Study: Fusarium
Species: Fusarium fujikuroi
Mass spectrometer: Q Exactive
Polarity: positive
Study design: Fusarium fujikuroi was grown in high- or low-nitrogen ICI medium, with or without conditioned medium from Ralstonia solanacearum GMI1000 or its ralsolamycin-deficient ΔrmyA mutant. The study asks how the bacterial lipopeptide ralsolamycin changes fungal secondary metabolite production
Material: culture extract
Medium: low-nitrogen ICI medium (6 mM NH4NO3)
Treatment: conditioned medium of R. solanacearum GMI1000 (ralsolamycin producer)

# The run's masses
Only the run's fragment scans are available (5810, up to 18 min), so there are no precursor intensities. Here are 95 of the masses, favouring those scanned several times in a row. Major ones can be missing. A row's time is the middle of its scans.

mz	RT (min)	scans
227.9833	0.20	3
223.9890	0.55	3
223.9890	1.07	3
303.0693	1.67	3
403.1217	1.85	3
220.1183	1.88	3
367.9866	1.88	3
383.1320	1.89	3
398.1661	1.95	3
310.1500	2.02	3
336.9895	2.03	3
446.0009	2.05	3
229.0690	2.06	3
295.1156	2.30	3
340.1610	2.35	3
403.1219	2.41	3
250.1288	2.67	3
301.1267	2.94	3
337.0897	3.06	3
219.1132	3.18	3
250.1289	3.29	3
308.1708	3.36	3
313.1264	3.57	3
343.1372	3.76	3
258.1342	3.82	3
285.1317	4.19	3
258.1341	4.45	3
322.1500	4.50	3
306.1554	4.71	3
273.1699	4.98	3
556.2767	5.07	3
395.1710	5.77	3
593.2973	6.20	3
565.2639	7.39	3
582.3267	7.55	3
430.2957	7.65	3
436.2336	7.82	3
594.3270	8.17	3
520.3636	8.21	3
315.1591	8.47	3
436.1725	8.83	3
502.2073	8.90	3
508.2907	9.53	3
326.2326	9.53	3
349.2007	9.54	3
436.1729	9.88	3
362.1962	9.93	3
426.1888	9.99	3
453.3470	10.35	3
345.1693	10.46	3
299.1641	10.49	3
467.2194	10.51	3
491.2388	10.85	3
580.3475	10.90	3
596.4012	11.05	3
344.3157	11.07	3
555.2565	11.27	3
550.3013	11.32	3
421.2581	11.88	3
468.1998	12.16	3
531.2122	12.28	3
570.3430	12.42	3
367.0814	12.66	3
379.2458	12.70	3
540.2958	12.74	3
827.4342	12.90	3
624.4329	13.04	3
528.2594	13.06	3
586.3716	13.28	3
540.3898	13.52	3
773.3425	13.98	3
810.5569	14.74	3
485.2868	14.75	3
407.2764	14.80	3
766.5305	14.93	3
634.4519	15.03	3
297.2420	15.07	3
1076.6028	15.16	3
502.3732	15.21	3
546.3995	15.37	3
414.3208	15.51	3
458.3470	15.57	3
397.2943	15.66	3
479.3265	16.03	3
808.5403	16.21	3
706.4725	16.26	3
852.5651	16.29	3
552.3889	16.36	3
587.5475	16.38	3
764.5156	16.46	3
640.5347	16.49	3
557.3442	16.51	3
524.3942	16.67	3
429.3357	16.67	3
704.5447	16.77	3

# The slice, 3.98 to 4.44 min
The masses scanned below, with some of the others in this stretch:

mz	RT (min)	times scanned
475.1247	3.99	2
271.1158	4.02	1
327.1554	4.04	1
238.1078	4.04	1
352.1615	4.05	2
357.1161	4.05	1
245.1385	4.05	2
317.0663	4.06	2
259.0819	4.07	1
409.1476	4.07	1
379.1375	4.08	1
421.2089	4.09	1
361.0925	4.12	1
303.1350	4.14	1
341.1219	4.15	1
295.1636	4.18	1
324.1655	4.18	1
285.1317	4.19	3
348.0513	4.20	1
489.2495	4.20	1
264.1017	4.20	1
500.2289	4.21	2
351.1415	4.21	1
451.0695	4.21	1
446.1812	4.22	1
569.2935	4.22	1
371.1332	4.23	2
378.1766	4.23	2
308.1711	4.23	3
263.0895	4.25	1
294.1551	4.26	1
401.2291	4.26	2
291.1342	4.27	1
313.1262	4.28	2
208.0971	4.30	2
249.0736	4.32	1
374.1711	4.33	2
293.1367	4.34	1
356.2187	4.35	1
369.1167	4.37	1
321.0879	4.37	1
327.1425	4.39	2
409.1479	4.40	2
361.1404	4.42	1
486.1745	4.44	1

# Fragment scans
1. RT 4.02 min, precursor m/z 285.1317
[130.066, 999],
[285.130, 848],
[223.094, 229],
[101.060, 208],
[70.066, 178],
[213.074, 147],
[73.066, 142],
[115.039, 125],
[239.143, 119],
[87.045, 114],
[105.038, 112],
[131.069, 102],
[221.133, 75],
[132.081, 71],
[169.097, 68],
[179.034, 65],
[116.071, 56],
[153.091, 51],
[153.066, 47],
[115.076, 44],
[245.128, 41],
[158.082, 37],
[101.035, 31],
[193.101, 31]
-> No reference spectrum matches. No confident formula. Fragments with one fitting formula: 130.066 C9H8N+, 115.039 C5H7O3+, 101.060 C5H9O2+, 73.066 C4H9O+, 70.066 C4H8N+. Often a marker: 130.066 (indole methylene), 70.066 (proline immonium); isomers are possible.

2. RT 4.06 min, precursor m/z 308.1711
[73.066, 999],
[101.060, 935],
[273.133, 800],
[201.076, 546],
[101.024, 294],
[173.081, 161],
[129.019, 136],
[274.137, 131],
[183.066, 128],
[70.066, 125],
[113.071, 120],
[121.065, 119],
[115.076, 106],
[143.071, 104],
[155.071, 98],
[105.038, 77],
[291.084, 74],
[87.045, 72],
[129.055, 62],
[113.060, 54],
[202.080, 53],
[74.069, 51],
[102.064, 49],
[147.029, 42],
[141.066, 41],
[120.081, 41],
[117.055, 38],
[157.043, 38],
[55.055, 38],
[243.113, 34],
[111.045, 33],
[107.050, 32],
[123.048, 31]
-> Fragments: 101.060 C5H9O2+, 73.066 C4H9O+. Ion formula probably C13H26NO7+.

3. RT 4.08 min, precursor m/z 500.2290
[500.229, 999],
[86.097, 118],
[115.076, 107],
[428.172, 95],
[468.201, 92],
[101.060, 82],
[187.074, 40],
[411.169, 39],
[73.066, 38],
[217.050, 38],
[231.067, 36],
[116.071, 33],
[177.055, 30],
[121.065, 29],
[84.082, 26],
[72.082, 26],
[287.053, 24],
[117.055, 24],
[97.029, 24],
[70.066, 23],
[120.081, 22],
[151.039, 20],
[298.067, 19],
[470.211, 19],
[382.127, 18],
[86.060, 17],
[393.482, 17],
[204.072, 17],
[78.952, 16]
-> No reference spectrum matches. Ranked ion formulas (unconfirmed): C27H34NO8+ 0.39. Fragments with one fitting formula: 116.071 C5H10NO2+, 101.060 C5H9O2+, 86.097 C5H12N+, 84.082 C5H10N+, 73.066 C4H9O+. Often a marker: 86.097 (leucine or isoleucine immonium), 84.082 (lysine or pipecolate immonium); isomers are possible.

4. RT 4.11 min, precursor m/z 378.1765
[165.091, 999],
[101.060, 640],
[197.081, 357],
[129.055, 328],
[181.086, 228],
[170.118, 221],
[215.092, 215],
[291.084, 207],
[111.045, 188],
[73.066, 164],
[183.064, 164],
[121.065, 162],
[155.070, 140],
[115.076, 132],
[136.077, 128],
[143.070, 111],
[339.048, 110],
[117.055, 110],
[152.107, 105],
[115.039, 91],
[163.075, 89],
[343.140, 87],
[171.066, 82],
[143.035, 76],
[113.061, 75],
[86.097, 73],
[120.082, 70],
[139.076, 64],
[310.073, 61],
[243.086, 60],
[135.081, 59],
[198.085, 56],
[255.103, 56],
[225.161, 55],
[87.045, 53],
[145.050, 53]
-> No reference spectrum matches. Ranked ion formulas (unconfirmed): C16H28NO9+ 0.61. Assuming C16H28NO9+: fragment formulas: 197.081 C10H13O4+, 165.091 C10H13O2+, 101.060 C5H9O2+.

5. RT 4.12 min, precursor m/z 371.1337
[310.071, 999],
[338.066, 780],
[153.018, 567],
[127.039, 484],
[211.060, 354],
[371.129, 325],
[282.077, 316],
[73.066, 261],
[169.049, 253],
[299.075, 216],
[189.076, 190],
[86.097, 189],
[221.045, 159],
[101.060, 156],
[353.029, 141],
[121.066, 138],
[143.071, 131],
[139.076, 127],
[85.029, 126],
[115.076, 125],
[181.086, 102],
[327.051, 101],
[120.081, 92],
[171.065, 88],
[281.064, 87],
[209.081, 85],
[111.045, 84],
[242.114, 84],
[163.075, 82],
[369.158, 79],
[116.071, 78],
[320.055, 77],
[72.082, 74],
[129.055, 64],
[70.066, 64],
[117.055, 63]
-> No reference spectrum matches. No confident formula. Fragments with one fitting formula: 127.039 C6H7O3+, 101.060 C5H9O2+, 86.097 C5H12N+, 85.029 C4H5O2+, 73.066 C4H9O+. Often a marker: 86.097 (leucine or isoleucine immonium); isomers are possible.

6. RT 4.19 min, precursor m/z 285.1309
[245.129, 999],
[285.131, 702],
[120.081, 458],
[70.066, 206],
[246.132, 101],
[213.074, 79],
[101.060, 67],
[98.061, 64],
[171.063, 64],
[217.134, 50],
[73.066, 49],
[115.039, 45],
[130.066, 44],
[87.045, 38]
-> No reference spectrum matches. No confident formula. Fragments with one fitting formula: 120.081 C8H10N+, 101.060 C5H9O2+, 70.066 C4H8N+. Often a marker: 120.081 (phenylalanine immonium), 70.066 (proline immonium); isomers are possible.

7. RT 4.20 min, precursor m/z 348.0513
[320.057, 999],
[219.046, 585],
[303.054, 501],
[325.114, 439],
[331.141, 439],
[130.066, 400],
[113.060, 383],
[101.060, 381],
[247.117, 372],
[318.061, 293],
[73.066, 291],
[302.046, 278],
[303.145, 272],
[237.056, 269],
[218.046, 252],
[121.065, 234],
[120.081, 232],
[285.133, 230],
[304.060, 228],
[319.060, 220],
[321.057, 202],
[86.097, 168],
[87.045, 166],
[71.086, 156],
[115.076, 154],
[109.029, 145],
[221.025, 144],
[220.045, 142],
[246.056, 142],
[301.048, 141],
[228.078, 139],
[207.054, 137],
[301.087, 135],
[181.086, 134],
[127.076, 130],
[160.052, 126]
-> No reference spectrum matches. Ranked ion formulas (unconfirmed): C14H15NNaO6S+ 0.10. Precursor loses CO to 320.057, CH2O2 to 302.046. Fragments with one fitting formula: 130.066 C9H8N+, 120.081 C8H10N+, 113.060 C6H9O2+, 101.060 C5H9O2+, 73.066 C4H9O+. Often a marker: 130.066 (indole methylene), 120.081 (phenylalanine immonium); isomers are possible.

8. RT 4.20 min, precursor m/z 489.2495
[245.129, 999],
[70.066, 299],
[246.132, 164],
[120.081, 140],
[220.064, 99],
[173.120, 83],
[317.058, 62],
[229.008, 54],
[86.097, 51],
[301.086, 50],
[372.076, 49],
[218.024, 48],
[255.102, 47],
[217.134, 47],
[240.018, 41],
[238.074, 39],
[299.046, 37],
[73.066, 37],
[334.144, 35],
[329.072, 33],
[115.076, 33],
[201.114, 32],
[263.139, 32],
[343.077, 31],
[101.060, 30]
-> Assigned product ions: 301.086 C20H13O3+, 255.102 C16H15O3+, 245.129 C14H17N2O2+, 120.081 C8H10N+, 86.097 C5H12N+, 70.066 C4H8N+. Composition C28H33N4O4+; not identified further.

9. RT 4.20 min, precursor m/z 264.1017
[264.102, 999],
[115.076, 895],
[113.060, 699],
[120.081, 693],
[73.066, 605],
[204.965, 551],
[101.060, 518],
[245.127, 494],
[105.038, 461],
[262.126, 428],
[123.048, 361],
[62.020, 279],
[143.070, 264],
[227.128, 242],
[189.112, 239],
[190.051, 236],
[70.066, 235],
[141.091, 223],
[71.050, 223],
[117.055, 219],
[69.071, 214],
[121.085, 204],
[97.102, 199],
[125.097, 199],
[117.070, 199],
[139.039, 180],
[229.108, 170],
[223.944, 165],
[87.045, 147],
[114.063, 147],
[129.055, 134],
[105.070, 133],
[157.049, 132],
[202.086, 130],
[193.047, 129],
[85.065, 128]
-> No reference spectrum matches. Ranked ion formulas (unconfirmed): C17H14NO2+ 0.66; C9H18N3O4S+ 0.15. Fragments with one fitting formula: 120.081 C8H10N+, 115.076 C6H11O2+, 113.060 C6H9O2+, 101.060 C5H9O2+, 73.066 C4H9O+. Often a marker: 120.081 (phenylalanine immonium); isomers are possible.

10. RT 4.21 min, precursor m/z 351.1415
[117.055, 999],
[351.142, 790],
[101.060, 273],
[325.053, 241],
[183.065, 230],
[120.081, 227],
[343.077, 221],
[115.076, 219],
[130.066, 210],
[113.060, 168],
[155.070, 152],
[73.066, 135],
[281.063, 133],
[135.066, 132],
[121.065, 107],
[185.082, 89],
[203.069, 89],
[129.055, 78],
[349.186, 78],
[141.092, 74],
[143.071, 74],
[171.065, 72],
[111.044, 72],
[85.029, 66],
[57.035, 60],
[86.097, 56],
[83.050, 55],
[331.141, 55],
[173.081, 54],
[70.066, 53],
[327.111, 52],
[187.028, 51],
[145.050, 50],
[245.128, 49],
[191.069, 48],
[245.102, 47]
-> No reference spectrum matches. No confident formula. Fragments with one fitting formula: 130.066 C9H8N+, 120.081 C8H10N+, 117.055 C5H9O3+, 115.076 C6H11O2+, 101.060 C5H9O2+. Often a marker: 130.066 (indole methylene), 120.081 (phenylalanine immonium); isomers are possible.

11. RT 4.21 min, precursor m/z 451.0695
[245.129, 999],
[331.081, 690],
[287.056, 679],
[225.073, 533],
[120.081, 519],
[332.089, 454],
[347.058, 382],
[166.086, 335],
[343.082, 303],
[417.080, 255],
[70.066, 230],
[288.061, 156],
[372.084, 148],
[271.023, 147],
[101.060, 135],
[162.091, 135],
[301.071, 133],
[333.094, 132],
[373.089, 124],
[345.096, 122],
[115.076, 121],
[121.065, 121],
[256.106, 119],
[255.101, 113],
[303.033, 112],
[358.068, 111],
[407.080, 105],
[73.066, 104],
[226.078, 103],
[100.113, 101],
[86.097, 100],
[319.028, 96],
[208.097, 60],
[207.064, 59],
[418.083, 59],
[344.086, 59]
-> Likely metal adduct ion.

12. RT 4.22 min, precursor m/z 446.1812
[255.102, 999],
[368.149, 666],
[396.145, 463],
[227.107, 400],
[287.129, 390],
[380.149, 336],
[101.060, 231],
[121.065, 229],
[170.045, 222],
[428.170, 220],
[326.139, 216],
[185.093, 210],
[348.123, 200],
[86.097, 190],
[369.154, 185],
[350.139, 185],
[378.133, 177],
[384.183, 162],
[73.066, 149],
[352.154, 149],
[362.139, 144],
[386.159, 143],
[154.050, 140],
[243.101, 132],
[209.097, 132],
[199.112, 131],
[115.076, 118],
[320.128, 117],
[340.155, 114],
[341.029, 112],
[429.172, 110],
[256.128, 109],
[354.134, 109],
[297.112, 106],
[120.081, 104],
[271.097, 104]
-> C23H28NO8+; most likely C23H27NO8 as [M+H]+. No structure assigned.

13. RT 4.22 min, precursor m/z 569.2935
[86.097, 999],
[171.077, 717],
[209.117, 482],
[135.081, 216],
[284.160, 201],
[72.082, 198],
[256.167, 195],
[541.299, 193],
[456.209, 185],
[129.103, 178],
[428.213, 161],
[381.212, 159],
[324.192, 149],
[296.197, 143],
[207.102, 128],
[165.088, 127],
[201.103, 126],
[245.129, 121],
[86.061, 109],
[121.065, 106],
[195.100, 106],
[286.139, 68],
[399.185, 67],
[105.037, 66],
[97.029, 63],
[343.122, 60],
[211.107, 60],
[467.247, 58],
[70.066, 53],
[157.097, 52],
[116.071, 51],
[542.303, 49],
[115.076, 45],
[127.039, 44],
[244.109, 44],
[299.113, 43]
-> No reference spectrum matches. No confident formula. Precursor loses CO to 541.299. Fragments with one fitting formula: 171.077 C7H11N2O3+, 129.103 C6H13N2O+, 86.097 C5H12N+, 86.061 C4H8NO+, 72.082 C4H10N+. Often a marker: 86.097 (leucine or isoleucine immonium); isomers are possible.

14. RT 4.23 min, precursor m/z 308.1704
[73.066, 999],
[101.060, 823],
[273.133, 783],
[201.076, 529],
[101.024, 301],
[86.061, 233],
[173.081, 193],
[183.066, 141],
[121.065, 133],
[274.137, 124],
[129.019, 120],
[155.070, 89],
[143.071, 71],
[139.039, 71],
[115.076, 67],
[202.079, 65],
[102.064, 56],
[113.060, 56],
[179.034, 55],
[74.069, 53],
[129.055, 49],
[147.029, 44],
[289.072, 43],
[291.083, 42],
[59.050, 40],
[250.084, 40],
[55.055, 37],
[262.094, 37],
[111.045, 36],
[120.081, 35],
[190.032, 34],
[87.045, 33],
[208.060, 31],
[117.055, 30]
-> Ion formula probably C13H26NO7+.

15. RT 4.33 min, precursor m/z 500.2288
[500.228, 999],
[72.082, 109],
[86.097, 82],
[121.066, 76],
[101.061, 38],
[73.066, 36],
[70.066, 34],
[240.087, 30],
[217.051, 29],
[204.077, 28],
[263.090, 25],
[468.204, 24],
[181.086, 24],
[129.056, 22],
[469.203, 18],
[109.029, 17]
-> Assigned ions: 101.061 C5H9O2+, 86.097 C5H12N+, 72.082 C4H10N+. Ion formula probably C28H30N5O4+.
Possible structures for C28H29N5O4 [M+H]+ (probability): COc1ccc(COc2ccc(Nc3ccc4ncc(OCCN(C)C)nc4c3C#N)cc2OC)cc1 0.35 | other 0.65

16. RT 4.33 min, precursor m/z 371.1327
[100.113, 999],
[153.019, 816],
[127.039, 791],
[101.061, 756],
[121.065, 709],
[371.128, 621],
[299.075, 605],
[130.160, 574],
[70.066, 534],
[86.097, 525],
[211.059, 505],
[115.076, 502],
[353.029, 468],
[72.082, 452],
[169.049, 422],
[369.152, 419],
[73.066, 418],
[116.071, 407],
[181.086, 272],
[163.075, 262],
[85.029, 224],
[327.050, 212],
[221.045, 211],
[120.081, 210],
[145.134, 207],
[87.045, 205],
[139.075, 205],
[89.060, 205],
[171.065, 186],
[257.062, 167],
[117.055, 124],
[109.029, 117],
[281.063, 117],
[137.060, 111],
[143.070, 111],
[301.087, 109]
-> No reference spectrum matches. No confident formula. Fragments with one fitting formula: 130.160 C8H20N+, 127.039 C6H7O3+, 101.061 C5H9O2+, 100.113 C6H14N+, 70.066 C4H8N+. Often a marker: 70.066 (proline immonium); isomers are possible.

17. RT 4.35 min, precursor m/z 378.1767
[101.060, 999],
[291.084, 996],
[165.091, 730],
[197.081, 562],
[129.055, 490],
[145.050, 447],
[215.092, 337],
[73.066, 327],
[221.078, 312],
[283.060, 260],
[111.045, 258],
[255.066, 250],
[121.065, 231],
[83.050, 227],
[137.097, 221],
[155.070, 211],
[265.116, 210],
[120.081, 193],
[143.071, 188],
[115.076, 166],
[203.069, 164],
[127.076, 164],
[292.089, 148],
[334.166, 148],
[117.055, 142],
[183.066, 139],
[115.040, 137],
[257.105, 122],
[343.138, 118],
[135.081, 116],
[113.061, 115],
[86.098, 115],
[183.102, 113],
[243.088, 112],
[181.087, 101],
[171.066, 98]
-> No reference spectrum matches. No confident formula. Fragments with one fitting formula: 129.055 C6H9O3+, 111.045 C6H7O2+, 101.060 C5H9O2+, 83.050 C5H7O+, 73.066 C4H9O+.

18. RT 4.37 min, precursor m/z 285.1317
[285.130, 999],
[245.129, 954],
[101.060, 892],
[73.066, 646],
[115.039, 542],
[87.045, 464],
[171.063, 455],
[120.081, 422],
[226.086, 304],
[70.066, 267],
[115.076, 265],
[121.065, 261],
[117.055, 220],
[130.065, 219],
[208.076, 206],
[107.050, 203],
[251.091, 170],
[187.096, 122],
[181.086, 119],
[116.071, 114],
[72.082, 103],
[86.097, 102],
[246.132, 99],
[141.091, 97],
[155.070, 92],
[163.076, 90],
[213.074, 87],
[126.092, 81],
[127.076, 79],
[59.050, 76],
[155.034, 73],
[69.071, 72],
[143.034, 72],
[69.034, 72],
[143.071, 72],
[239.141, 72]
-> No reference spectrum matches. No confident formula. Fragments with one fitting formula: 120.081 C8H10N+, 115.039 C5H7O3+, 101.060 C5H9O2+, 87.045 C4H7O2+, 73.066 C4H9O+. Often a marker: 120.081 (phenylalanine immonium); isomers are possible.

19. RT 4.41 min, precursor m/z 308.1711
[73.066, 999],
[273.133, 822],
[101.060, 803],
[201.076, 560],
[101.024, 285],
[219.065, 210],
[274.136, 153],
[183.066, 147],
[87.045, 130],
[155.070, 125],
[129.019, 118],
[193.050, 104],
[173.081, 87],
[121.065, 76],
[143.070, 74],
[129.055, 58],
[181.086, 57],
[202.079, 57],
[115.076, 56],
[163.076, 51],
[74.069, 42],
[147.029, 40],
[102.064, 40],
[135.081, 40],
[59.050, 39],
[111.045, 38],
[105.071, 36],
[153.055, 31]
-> Assigned product ions: 273.133 C13H21O6+, 155.070 C8H11O3+, 101.060 C5H9O2+, 101.024 C4H5O3+, 87.045 C4H7O2+, 73.066 C4H9O+. Ion formula probably C13H26NO7+.

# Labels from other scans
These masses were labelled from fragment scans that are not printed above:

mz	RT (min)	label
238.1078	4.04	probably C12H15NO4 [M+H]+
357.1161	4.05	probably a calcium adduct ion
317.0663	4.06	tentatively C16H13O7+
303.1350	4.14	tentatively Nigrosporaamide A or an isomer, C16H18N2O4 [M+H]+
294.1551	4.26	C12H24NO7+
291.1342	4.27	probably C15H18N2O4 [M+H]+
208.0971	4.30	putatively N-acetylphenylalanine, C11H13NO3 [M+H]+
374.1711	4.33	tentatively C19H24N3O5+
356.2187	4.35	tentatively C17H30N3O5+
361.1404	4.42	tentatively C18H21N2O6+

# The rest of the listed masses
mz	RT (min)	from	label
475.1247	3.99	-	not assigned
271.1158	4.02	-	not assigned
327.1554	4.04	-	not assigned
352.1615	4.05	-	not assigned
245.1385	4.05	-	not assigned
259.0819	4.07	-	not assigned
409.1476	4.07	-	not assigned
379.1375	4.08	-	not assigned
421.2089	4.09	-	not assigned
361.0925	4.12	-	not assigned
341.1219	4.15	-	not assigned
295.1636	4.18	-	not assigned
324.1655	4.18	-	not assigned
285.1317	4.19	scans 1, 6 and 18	not assigned
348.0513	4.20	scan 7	not assigned
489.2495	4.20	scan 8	C28H33N4O4+
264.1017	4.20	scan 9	not assigned
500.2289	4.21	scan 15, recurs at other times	tentatively C28H30N5O4+ (perhaps background, or a peak's tail)
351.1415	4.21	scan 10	not assigned
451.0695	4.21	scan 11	probably a metal adduct ion
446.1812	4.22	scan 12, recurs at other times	probably C23H27NO8 [M+H]+ (perhaps background, or a peak's tail)
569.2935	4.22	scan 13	not assigned
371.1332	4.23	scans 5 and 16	not assigned
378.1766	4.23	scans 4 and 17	not assigned
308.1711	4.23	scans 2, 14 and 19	tentatively C13H26NO7+
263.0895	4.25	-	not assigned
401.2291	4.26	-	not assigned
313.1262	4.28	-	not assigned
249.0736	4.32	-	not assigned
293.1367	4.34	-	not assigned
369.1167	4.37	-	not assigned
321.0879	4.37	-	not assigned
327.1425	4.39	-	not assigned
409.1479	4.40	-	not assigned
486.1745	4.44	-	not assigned